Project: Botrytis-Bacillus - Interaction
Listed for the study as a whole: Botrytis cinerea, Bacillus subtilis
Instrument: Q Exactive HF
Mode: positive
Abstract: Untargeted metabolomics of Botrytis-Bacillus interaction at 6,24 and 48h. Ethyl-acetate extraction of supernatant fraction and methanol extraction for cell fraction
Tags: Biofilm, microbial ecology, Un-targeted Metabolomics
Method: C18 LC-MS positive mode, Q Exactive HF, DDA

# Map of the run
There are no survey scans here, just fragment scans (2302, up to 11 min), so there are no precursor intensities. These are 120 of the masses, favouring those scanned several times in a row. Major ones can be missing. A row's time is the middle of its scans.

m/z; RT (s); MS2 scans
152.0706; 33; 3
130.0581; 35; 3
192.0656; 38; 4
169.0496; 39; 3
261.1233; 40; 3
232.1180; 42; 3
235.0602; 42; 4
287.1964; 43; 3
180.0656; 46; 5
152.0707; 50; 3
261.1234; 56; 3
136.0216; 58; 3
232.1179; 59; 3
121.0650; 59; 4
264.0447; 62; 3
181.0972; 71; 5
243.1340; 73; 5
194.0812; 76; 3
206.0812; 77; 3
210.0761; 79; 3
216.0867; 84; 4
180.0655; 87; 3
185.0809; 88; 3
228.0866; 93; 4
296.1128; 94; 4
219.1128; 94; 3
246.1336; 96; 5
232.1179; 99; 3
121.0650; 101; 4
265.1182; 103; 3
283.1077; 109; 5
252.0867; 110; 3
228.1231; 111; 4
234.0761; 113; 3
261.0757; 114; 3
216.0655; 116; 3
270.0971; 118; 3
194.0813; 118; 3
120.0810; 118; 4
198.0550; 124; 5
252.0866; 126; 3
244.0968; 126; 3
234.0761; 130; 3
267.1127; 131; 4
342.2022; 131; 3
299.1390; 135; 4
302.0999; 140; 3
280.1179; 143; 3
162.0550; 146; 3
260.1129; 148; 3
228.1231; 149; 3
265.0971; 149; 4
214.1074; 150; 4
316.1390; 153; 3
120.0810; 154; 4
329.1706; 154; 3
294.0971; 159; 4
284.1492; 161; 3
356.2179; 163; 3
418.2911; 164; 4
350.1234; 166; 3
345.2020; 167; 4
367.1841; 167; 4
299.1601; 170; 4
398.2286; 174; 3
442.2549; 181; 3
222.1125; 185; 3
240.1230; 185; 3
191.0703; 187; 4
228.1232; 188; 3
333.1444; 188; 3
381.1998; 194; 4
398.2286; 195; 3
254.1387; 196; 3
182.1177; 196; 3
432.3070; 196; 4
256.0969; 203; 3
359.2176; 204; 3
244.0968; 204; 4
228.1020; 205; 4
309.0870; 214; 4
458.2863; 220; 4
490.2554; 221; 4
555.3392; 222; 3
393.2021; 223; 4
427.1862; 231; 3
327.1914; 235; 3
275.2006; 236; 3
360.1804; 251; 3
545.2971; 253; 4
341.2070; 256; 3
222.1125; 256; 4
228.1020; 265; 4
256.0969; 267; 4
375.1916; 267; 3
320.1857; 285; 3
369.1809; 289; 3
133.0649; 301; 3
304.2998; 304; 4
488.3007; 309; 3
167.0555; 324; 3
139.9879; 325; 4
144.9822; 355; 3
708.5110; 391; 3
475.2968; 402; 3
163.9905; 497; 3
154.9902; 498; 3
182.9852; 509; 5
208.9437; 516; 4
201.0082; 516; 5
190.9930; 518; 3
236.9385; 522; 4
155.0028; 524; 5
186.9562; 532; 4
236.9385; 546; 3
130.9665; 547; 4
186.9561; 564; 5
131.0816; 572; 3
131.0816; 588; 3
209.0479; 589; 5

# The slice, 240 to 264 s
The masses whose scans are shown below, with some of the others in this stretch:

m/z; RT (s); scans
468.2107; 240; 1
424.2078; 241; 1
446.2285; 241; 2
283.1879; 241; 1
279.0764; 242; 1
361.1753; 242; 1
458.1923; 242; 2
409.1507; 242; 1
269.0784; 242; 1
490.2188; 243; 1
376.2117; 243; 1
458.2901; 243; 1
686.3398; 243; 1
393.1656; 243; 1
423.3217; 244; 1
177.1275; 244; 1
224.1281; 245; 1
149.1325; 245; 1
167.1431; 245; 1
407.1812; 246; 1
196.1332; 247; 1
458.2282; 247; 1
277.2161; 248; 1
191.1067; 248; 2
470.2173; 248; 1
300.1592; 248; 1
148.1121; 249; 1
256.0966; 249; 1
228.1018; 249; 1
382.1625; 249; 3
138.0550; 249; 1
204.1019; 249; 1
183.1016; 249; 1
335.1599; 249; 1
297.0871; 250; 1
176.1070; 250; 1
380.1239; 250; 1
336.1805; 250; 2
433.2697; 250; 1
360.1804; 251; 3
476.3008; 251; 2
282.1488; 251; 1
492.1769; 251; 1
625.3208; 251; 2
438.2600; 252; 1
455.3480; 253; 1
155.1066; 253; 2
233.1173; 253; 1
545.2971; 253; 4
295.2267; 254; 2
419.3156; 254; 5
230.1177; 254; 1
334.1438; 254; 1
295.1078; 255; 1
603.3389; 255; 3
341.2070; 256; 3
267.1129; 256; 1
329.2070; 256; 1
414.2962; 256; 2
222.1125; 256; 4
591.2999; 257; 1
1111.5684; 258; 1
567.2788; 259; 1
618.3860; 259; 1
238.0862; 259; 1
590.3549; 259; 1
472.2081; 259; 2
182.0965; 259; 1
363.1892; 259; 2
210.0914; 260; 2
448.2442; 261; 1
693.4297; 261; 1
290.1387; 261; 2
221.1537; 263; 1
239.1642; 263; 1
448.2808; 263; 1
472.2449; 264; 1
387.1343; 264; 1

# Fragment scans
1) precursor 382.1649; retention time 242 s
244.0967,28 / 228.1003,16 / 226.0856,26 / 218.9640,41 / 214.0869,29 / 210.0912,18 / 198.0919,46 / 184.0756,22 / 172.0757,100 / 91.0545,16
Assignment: Composition C22H24NO5+; not identified further. (p = 0.95).
Assigned peaks: 244.0967 C14H14NO3+; 228.1003 C11H16O5+•; 214.0869 C13H12NO2+; 210.0912 C14H12NO+; 198.0919 C13H12NO+; 184.0756 C12H10NO+; 172.0757 C11H10NO+; 91.0545 C7H7+

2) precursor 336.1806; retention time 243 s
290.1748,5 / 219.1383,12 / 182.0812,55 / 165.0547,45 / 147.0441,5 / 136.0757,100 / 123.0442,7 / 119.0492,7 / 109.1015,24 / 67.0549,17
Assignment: Likely formula C18H25NO5 ([M+H]+, ion C18H26NO5+). (p = 0.99).
Ranked candidates for C18H25NO5 [M+H]+: 3-(4-hydroxyphenyl)-2-(3-oxononanoylamino)propanoic acid, CCCCCCC(=O)CC(=O)NC(Cc1ccc(O)cc1)C(=O)O, p=19%; CC(=O)CCCCCCC(=O)NC(Cc1ccc(O)cc1)C(=O)O (in silico), p=9%; something else, p=72%
Assigned peaks: 290.1748 C17H24NO3+ loss of CH2O2; 219.1383 C14H19O2+; 182.0812 C9H12NO3+; 165.0547 C9H9O3+; 147.0441 C9H7O2+; 136.0757 C8H10NO+; 123.0442 C7H7O2+; 119.0492 C8H7O+; 109.1015 C8H13+; 67.0549 C5H7+

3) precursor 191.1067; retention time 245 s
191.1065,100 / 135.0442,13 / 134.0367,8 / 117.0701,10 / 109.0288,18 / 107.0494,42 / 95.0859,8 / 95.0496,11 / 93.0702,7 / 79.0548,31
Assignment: Composition C12H15O2+; not identified further. (p = 0.99).
Assigned peaks: 191.1065 C12H15O2+ (precursor); 135.0442 C8H7O2+ loss of C4H8; 134.0367 C8H6O2+•; 117.0701 C9H9+ loss of C3H6O2; 109.0288 C6H5O2+ loss of C6H10; 107.0494 C7H7O+ loss of C5H8O; 95.0859 C7H11+ loss of C5H4O2; 95.0496 C6H7O+ loss of C6H8O; 93.0702 C7H9+ loss of C5H6O2; 79.0548 C6H7+

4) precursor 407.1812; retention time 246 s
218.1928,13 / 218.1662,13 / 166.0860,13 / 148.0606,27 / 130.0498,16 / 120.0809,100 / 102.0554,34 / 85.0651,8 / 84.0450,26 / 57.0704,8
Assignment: Likely formula C20H26N2O7 ([M+H]+, ion C20H27N2O7+). (p = 0.97).
Ranked candidates for C20H26N2O7 [M+H]+: CC(C)CC(=O)C(=O)NC(Cc1ccccc1)C(=O)NC(CCC(=O)O)C(=O)O (in silico), p=9%; CC(C)CC(=O)C(=O)NC(CCC(=O)O)C(=O)NC(Cc1ccccc1)C(=O)O (in silico), p=5%; something else, p=86%
Assigned peaks: 218.1662 C15H22O+•; 166.0860 C9H12NO2+; 148.0606 C5H10NO4+; 130.0498 C5H8NO3+; 120.0809 C8H10N+; 102.0554 C4H8NO2+; 85.0651 C5H9O+; 84.0450 C4H6NO+; 57.0704 C4H9+

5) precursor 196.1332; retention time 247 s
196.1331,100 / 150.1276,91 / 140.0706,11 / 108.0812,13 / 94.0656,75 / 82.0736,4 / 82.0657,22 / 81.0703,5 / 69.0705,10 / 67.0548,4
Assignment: Composition C11H18NO2+; not identified further. (p = 0.99).
Assigned peaks: 196.1331 C11H18NO2+ (precursor); 150.1276 C10H16N+ loss of CH2O2; 140.0706 C7H10NO2+ loss of C4H8; 108.0812 C7H10N+ loss of C4H8O2; 94.0656 C6H8N+; 82.0657 C5H8N+; 81.0703 C6H9+; 69.0705 C5H9+; 67.0548 C5H7+

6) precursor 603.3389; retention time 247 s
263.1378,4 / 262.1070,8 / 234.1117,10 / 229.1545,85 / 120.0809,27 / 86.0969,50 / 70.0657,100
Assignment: Composition C31H47N4O8+; not identified further. (p = 0.98).
Assigned peaks: 229.1545 C11H21N2O3+; 120.0809 C8H10N+; 86.0969 C5H12N+; 70.0657 C4H8N+

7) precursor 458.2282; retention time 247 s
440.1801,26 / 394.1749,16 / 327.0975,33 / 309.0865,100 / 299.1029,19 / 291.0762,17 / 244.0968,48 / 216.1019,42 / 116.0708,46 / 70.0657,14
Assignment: Ion formula probably C24H32N3O6+. This spectrum alone may not be enough to confirm it. (p = 0.57).
Assigned peaks: 327.0975 C17H15N2O5+; 299.1029 C16H15N2O4+; 244.0968 C14H14NO3+; 216.1019 C13H14NO2+; 116.0708 C5H10NO2+; 70.0657 C4H8N+

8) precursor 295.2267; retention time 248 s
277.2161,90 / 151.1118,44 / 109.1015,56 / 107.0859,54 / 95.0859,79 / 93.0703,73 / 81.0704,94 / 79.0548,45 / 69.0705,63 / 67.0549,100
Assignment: Composition C18H31O3+; not identified further. (p = 1.00).
Assigned peaks: 277.2161 C18H29O2+ loss of H2O; 151.1118 C10H15O+; 109.1015 C8H13+; 107.0859 C8H11+; 95.0859 C7H11+; 93.0703 C7H9+; 81.0704 C6H9+; 79.0548 C6H7+; 69.0705 C5H9+; 67.0549 C5H7+

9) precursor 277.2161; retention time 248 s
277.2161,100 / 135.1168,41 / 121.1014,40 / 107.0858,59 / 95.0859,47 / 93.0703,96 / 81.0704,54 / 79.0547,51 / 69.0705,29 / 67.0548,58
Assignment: Composition C18H29O2+; not identified further. (p = 1.00).
Assigned peaks: 277.2161 C18H29O2+ (precursor); 135.1168 C10H15+; 121.1014 C9H13+; 107.0858 C8H11+; 95.0859 C7H11+; 93.0703 C7H9+; 81.0704 C6H9+; 79.0547 C6H7+; 69.0705 C5H9+; 67.0548 C5H7+

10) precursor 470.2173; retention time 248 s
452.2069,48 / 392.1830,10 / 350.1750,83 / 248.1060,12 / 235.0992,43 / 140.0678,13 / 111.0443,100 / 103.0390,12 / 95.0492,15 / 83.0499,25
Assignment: Ion formula probably C26H32NO7+. (p = 0.83).
Assigned peaks: 452.2069 C26H30NO6+ loss of H2O; 392.1830 C21H28O7+•; 350.1750 C22H24NO3+; 235.0992 C16H13NO+•; 111.0443 C6H7O2+; 103.0390 C4H7O3+; 95.0492 C6H7O+; 83.0499 C5H7O+

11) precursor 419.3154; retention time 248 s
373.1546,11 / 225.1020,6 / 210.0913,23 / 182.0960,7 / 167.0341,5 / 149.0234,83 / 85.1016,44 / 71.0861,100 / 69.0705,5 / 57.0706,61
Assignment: Composition C26H43O4+; not identified further. (p = 1.00). Likely class: Benzene and substituted derivatives.
Assigned peaks: 167.0341 C8H7O4+; 149.0234 C8H5O3+; 85.1016 C6H13+; 71.0861 C5H11+; 69.0705 C5H9+; 57.0706 C4H9+

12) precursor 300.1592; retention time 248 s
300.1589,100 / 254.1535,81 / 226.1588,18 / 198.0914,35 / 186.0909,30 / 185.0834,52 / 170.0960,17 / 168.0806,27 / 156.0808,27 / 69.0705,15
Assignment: Likely formula C18H21NO3 ([M+H]+, ion C18H22NO3+). (p = 0.86). Likely class: Carboxylic acids and derivatives.
Assigned peaks: 300.1589 C18H22NO3+ (precursor); 226.1588 C16H20N+ loss of C2H2O3; 198.0914 C13H12NO+; 186.0909 C12H12NO+; 185.0834 C12H11NO+•; 170.0960 C12H12N+; 168.0806 C12H10N+; 156.0808 C11H10N+; 69.0705 C5H9+

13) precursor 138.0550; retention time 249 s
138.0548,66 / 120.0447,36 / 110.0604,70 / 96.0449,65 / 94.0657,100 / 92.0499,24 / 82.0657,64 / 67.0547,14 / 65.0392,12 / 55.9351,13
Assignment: Composition C7H8NO2+; not identified further. (p = 0.99).
Assigned peaks: 138.0548 C7H8NO2+ (precursor); 120.0447 C7H6NO+ loss of H2O; 110.0604 C6H8NO+ loss of CO; 96.0449 C5H6NO+ loss of C2H2O; 94.0657 C6H8N+ loss of CO2; 92.0499 C6H6N+ loss of CH2O2; 82.0657 C5H8N+ loss of C2O2; 67.0547 C5H7+ loss of C2HNO2; 65.0392 C5H5+ loss of C2H3NO2

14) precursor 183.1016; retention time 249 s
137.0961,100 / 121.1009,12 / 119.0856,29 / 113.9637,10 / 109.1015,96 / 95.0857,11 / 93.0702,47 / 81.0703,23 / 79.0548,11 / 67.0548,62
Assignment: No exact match. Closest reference: Azelaic acid, O=C(O)CCCCCCCC(=O)O ([M+H-H2O]+ 171.1016), shifted by +12.0000 (+C). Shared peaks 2, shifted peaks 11. That gives C10H15O3+. Treat the relationship as a lead only.
Assigned peaks: 137.0961 C9H13O+ loss of CH2O2; 119.0856 C9H11+ loss of CH2O2 + H2O; 109.1015 C8H13+ loss of C2H2O3; 95.0857 C7H11+ loss of C3H4O3; 93.0702 C7H9+ loss of C3H6O3; 81.0703 C6H9+; 79.0548 C6H7+; 67.0548 C5H7+

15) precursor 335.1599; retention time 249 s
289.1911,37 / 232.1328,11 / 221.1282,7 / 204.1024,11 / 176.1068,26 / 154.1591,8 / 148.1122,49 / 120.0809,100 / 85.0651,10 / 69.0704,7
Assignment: Likely formula C17H22N2O5 ([M+H]+, ion C17H23N2O5+). (p = 0.77).
Assigned peaks: 221.1282 C12H17N2O2+; 204.1024 C12H14NO2+; 176.1068 C11H14NO+; 148.1122 C10H14N+; 120.0809 C8H10N+; 85.0651 C5H9O+; 69.0704 C5H9+

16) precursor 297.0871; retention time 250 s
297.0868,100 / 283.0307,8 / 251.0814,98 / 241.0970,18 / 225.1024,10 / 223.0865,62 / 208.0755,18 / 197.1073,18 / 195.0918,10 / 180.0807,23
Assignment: Composition C16H13N2O4+; not identified further. (p = 0.97).
Assigned peaks: 297.0868 C16H13N2O4+ (precursor); 251.0814 C15H11N2O2+ loss of CH2O2; 241.0970 C14H13N2O2+ loss of C2O2; 225.1024 C14H13N2O+ loss of C2O3; 223.0865 C14H11N2O+ loss of C2H2O3; 208.0755 C14H10NO+ loss of C2H3NO3; 197.1073 C13H13N2+ loss of C3O4; 195.0918 C13H11N2+; 180.0807 C13H10N+

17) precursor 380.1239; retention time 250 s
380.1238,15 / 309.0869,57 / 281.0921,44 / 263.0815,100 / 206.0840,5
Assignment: Likely formula C20H17N3O5 ([M+H]+, ion C20H18N3O5+). (p = 0.99).
Ranked candidates for C20H17N3O5 [M+H]+: CC(NC(=O)c1cc2c([nH]c3ccccc32)c(-c2ccc(CO)o2)n1)C(=O)O (in silico), p=20%; something else, p=80%
Assigned peaks: 380.1238 C20H18N3O5+ (precursor); 309.0869 C17H13N2O4+ loss of C3H5NO; 281.0921 C16H13N2O3+ loss of C4H5NO2; 263.0815 C16H11N2O2+

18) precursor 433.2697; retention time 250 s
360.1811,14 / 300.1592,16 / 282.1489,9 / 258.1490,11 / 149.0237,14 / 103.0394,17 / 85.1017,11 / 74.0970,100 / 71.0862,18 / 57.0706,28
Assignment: Candidate ion formulas, none certain: C24H37N2O5+, score 0.84. The first would be C24H36N2O5 as [M+H]+. Assuming C24H37N2O5+: fragment formulas: 360.1811 C20H26NO5+, 300.1592 C18H22NO3+, 258.1490 C16H20NO2+, 149.0237 C8H5O3+, 103.0394 C4H7O3+, 85.1017 C6H13+, 74.0970 C4H12N+, 71.0862 C5H11+, 57.0706 C4H9+. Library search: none.

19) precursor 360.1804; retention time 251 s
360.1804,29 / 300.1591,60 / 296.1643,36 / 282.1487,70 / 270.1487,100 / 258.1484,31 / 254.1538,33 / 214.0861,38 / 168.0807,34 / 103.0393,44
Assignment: Likely formula C20H25NO5 ([M+H]+, ion C20H26NO5+). (p = 0.99).
Assigned peaks: 360.1804 C20H26NO5+ (precursor); 300.1591 C18H22NO3+ loss of C2H4O2; 296.1643 C19H22NO2+ loss of CH2O2 + H2O; 282.1487 C18H20NO2+ loss of C2H6O3; 270.1487 C17H20NO2+ loss of C3H6O3; 254.1538 C17H20NO+; 214.0861 C13H12NO2+; 168.0807 C12H10N+; 103.0393 C4H7O3+

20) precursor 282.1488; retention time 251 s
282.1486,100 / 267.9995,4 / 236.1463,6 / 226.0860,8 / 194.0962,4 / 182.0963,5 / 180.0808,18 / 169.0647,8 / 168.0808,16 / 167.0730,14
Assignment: Comes out with scan 12, and the two masses fit one molecule, C18H21NO3, as [M+H]+ there and [M+H-H2O]+ here. That would make the ion C18H20NO2+.
Assigned peaks: 282.1486 C18H20NO2+ (precursor); 226.0860 C14H12NO2+ loss of C4H8; 194.0962 C14H12N+ loss of C4H8O2; 182.0963 C13H12N+; 180.0808 C13H10N+; 169.0647 C12H9O+; 168.0808 C12H10N+; 167.0730 C12H9N+•

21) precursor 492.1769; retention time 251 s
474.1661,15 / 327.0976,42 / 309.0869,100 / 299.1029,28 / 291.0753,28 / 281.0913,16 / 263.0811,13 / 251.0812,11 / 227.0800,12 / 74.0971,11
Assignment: Likely formula C26H25N3O7 ([M+H]+, ion C26H26N3O7+). (p = 0.98). Likely class: Carboxylic acids and derivatives.
Assigned peaks: 474.1661 C26H24N3O6+ loss of H2O; 327.0976 C17H15N2O5+; 309.0869 C17H13N2O4+; 299.1029 C16H15N2O4+; 291.0753 C14H13NO6+•; 251.0812 C15H11N2O2+; 227.0800 C10H13NO5+•; 74.0971 C4H12N+

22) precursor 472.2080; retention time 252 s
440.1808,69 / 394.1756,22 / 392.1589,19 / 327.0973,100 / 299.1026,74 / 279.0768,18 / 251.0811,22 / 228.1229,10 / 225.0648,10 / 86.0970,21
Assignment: Likely formula C24H29N3O7 ([M+H]+, ion C24H30N3O7+). (p = 0.74).
Assigned peaks: 394.1756 C19H26N2O7+•; 392.1589 C19H24N2O7+•; 327.0973 C17H15N2O5+; 299.1026 C16H15N2O4+; 279.0768 C16H11N2O3+; 251.0811 C15H11N2O2+; 228.1229 C11H18NO4+; 86.0970 C5H12N+

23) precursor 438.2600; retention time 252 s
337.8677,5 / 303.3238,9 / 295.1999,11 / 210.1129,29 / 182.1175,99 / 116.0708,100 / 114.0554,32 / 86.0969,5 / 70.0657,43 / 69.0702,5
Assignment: Likely formula C22H35N3O6 ([M+H]+, ion C22H36N3O6+). (p = 0.81).
Assigned peaks: 210.1129 C11H16NO3+; 182.1175 C10H16NO2+; 116.0708 C5H10NO2+; 114.0554 C5H8NO2+; 86.0969 C5H12N+; 70.0657 C4H8N+; 69.0702 C5H9+

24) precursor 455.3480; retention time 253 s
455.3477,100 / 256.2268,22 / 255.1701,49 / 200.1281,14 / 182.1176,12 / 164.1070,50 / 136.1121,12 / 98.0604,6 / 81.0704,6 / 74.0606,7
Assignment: Composition C25H47N2O5+; not identified further. (p = 0.98).
Assigned peaks: 455.3477 C25H47N2O5+ (precursor); 256.2268 C15H30NO2+; 255.1701 C13H23N2O3+; 200.1281 C10H18NO3+; 182.1176 C10H16NO2+; 164.1070 C10H14NO+; 136.1121 C9H14N+; 98.0604 C5H8NO+; 81.0704 C6H9+; 74.0606 C3H8NO+

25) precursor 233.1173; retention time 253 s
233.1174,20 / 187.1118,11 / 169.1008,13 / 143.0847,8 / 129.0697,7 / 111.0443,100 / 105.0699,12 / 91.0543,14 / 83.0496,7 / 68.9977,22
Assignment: Composition C14H17O3+; not identified further. (p = 1.00).
Assigned peaks: 233.1174 C14H17O3+ (precursor); 187.1118 C13H15O+ loss of CH2O2; 169.1008 C13H13+ loss of CH2O2 + H2O; 129.0697 C10H9+; 111.0443 C6H7O2+; 105.0699 C8H9+; 91.0543 C7H7+; 83.0496 C5H7O+; 68.9977 C3HO2+

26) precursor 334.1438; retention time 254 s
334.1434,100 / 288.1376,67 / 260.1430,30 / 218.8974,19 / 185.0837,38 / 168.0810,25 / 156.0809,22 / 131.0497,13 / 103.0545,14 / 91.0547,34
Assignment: Likely formula C21H19NO3 ([M+H]+, ion C21H20NO3+). (p = 0.79).
Assigned peaks: 334.1434 C21H20NO3+ (precursor); 185.0837 C12H11NO+•; 168.0810 C12H10N+; 156.0809 C11H10N+; 131.0497 C9H7O+; 103.0545 C8H7+; 91.0547 C7H7+

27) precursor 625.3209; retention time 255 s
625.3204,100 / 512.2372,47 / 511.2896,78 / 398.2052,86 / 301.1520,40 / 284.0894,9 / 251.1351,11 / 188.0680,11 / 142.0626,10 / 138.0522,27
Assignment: Likely formula C31H46N4O8 ([M+Na]+, ion C31H46N4NaO8+). (p = 0.86).
Assigned peaks: 625.3204 C31H46N4NaO8+ (precursor); 512.2372 C25H35N3NaO7+; 511.2896 C26H40N4NaO5+; 398.2052 C20H29N3NaO4+; 251.1351 C8H19N4O5+; 142.0626 C8H9NNa+

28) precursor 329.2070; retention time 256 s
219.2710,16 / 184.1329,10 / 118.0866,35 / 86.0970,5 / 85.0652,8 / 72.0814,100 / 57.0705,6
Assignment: Likely formula C16H28N2O5 ([M+H]+, ion C16H29N2O5+). (p = 0.97).
Ranked candidates for C16H28N2O5 [M+H]+: CC(C)CC(=O)C(=O)NC(C(=O)NC(C(=O)O)C(C)C)C(C)C (in silico), p=10%; something else, p=90%
Assigned peaks: 184.1329 C10H18NO2+; 118.0866 C5H12NO2+; 86.0970 C5H12N+; 85.0652 C5H9O+; 72.0814 C4H10N+; 57.0705 C4H9+

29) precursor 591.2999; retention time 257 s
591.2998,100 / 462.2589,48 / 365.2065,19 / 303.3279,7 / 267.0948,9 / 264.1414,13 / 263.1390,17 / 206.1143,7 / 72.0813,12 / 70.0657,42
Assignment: Likely formula C27H44N4O9 ([M+Na]+, ion C27H44N4NaO9+). This ion alone may not settle the call. (p = 0.83).
Assigned peaks: 591.2998 C27H44N4NaO9+ (precursor); 462.2589 C22H37N3NaO6+; 365.2065 C17H30N2NaO5+; 263.1390 C14H19N2O3+; 206.1143 C7H16N3O4+; 72.0813 C4H10N+; 70.0657 C4H8N+

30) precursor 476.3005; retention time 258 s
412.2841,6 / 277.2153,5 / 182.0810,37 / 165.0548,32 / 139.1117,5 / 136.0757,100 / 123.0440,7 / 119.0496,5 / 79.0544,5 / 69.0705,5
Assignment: Likely formula C27H41NO6 ([M+H]+, ion C27H42NO6+). (p = 0.96).
Assigned peaks: 182.0810 C9H12NO3+; 165.0548 C9H9O3+; 139.1117 C9H15O+; 136.0757 C8H10NO+; 123.0440 C7H7O2+; 119.0496 C8H7O+; 79.0544 C6H7+; 69.0705 C5H9+

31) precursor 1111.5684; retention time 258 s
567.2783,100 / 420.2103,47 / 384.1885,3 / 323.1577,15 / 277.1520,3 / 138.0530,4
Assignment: Ion formula probably C56H80N8NaO14+. Much of the strong signal is not assigned to this ion.

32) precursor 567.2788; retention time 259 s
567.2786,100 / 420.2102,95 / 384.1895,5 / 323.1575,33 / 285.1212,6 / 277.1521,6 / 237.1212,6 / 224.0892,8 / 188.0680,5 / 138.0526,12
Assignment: Likely formula C28H40N4O7 ([M+Na]+, ion C28H40N4NaO7+). (p = 0.98).
Assigned peaks: 567.2786 C28H40N4NaO7+ (precursor); 420.2102 C19H31N3NaO6+; 384.1895 C19H27N3NaO4+; 285.1212 C14H18N2NaO3+; 237.1212 C10H18N2NaO3+; 138.0526 C5H9NNaO2+

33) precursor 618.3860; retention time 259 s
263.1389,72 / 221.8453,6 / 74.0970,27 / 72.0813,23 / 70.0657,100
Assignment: Fragments with one fitting formula: 74.0970 C4H12N+, 72.0813 C4H10N+, 70.0657 C4H8N+. Possible markers: 70.0657 (proline immonium). No confident formula. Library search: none.

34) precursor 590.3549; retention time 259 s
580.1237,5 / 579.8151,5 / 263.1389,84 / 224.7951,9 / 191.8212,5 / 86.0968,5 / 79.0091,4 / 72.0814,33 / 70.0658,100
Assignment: Fragments with one fitting formula: 86.0968 C5H12N+, 72.0814 C4H10N+, 70.0658 C4H8N+. Possible markers: 70.0658 (proline immonium). No confident formula. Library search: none.

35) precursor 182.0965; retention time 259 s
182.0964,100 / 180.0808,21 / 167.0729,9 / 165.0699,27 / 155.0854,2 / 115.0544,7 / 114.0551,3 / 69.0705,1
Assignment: Composition C13H12N+; not identified further. (p = 1.00).
Assigned peaks: 182.0964 C13H12N+ (precursor); 167.0729 C12H9N+•; 165.0699 C13H9+ loss of NH3; 155.0854 C12H11+ loss of HCN; 115.0544 C9H7+ loss of C4H5N

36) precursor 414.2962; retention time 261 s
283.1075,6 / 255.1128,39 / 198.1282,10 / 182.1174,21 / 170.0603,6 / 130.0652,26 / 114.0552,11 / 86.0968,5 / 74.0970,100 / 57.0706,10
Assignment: Fragments with one fitting formula: 130.0652 C9H8N+, 114.0552 C5H8NO2+, 86.0968 C5H12N+, 74.0970 C4H12N+. Possible markers: 130.0652 (indole methylene). No confident formula. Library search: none.

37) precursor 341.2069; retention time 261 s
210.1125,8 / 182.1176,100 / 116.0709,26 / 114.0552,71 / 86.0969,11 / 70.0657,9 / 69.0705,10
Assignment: Likely formula C17H28N2O5 ([M+H]+, ion C17H29N2O5+). (p = 0.91).
Assigned peaks: 210.1125 C11H16NO3+; 182.1176 C10H16NO2+; 116.0709 C5H10NO2+; 114.0552 C5H8NO2+; 86.0969 C5H12N+; 70.0657 C4H8N+; 69.0705 C5H9+

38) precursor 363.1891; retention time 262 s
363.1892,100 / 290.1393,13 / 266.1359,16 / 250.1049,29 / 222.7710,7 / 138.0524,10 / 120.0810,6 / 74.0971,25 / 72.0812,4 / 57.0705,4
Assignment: Comes out with scan 37, and together they fit one molecule, C17H28N2O5, as [M+H]+ there and [M+Na]+ here. So this ion is probably C17H28N2NaO5+.
Assigned peaks: 363.1892 C17H28N2NaO5+ (precursor); 290.1393 C16H20NO4+; 250.1049 C11H17NNaO4+; 138.0524 C5H9NNaO2+; 120.0810 C8H10N+; 74.0971 C4H12N+; 72.0812 C4H10N+; 57.0705 C4H9+

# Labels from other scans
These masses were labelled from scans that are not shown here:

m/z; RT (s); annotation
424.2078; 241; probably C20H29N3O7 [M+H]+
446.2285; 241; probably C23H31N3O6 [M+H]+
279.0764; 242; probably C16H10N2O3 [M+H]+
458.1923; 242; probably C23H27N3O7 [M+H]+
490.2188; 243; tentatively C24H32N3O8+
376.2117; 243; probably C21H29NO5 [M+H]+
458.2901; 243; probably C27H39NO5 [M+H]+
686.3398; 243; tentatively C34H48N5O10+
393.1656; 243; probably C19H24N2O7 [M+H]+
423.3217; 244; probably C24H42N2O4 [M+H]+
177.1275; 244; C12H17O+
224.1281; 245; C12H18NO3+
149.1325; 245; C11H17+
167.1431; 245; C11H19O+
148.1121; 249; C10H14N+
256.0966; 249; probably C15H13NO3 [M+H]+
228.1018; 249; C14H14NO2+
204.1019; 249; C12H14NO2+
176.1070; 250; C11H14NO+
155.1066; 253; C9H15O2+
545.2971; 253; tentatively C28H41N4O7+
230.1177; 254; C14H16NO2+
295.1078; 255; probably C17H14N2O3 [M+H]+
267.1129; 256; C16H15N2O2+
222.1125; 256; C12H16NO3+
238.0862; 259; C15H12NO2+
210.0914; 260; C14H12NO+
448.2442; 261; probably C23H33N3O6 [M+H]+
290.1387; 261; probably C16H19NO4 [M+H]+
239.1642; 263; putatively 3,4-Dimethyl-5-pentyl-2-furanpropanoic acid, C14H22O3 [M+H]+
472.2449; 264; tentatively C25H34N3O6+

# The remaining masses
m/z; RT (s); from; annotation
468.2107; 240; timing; probably [M+Na]+ of the molecule that gives 446.2285 (C23H31N3O6)
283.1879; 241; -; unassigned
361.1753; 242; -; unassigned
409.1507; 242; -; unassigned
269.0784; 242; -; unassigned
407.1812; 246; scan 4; probably C20H26N2O7 [M+H]+
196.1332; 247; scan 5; C11H18NO2+
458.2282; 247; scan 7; tentatively C24H32N3O6+
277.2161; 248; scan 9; C18H29O2+
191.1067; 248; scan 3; C12H15O2+
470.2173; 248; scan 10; tentatively C26H32NO7+
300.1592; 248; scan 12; probably C18H21NO3 [M+H]+
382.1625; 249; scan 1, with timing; C22H24NO5+, though it may just be [M+Na]+ of the molecule that gives 360.1804 (C20H25NO5)
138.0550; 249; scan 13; C7H8NO2+
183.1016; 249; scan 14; C10H15O3+
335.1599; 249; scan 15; probably C17H22N2O5 [M+H]+
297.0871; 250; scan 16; C16H13N2O4+
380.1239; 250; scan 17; probably C20H17N3O5 [M+H]+
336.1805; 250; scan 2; probably C18H25NO5 [M+H]+
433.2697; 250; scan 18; unassigned
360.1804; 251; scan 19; probably C20H25NO5 [M+H]+
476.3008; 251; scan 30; probably C27H41NO6 [M+H]+
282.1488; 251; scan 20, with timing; probably [M+H-H2O]+ of the molecule that gives 300.1592 (C18H21NO3)
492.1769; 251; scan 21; probably C26H25N3O7 [M+H]+
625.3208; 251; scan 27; probably C31H46N4O8 [M+Na]+
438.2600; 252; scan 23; probably C22H35N3O6 [M+H]+
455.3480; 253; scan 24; C25H47N2O5+
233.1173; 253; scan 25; C14H17O3+
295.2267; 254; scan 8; C18H31O3+
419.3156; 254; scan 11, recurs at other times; C26H43O4+ (perhaps background, or a peak's tail)
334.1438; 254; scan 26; probably C21H19NO3 [M+H]+
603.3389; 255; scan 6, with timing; probably [M+H]+ of the molecule that gives 625.3208 (C31H46N4O8)
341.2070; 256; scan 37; probably C17H28N2O5 [M+H]+
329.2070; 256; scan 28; probably C16H28N2O5 [M+H]+
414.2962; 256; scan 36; unassigned
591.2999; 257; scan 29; probably C27H44N4O9 [M+Na]+
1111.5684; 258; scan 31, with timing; probably [2M+Na]+ of the molecule that gives 567.2788 (C28H40N4O7)
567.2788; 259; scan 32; probably C28H40N4O7 [M+Na]+
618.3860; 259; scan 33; unassigned
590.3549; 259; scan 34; unassigned
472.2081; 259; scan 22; probably C24H29N3O7 [M+H]+
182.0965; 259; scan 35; C13H12N+
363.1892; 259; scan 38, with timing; probably [M+Na]+ of the molecule that gives 341.2070 (C17H28N2O5)
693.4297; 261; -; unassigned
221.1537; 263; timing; probably [M+H-H2O]+ of the molecule that gives 239.1642 (putatively 3,4-Dimethyl-5-pentyl-2-furanpropanoic acid)
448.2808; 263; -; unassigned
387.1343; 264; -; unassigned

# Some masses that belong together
- At 241 s, 2 masses probably come from one molecule, C23H31N3O6: 446.2285 [M+H]+ and 468.2107 [M+Na]+.
- At 248 s, 2 masses probably come from one molecule, C18H21NO3: 300.1592 [M+H]+ and 282.1488 [M+H-H2O]+.
- At 251 s, 2 masses probably come from one molecule, C31H46N4O8: 625.3208 [M+Na]+ and 603.3389 [M+H]+.
- At 256 s, 2 masses probably come from one molecule, C17H28N2O5: 341.2070 [M+H]+ and 363.1892 [M+Na]+.
- At 259 s, 2 masses probably come from one molecule, C28H40N4O7: 567.2788 [M+Na]+ and 1111.5684 [2M+Na]+.
- At 263 s, 2 masses probably come from one molecule, putatively 3,4-Dimethyl-5-pentyl-2-furanpropanoic acid (C14H22O3): 239.1642 [M+H]+ and 221.1537 [M+H-H2O]+.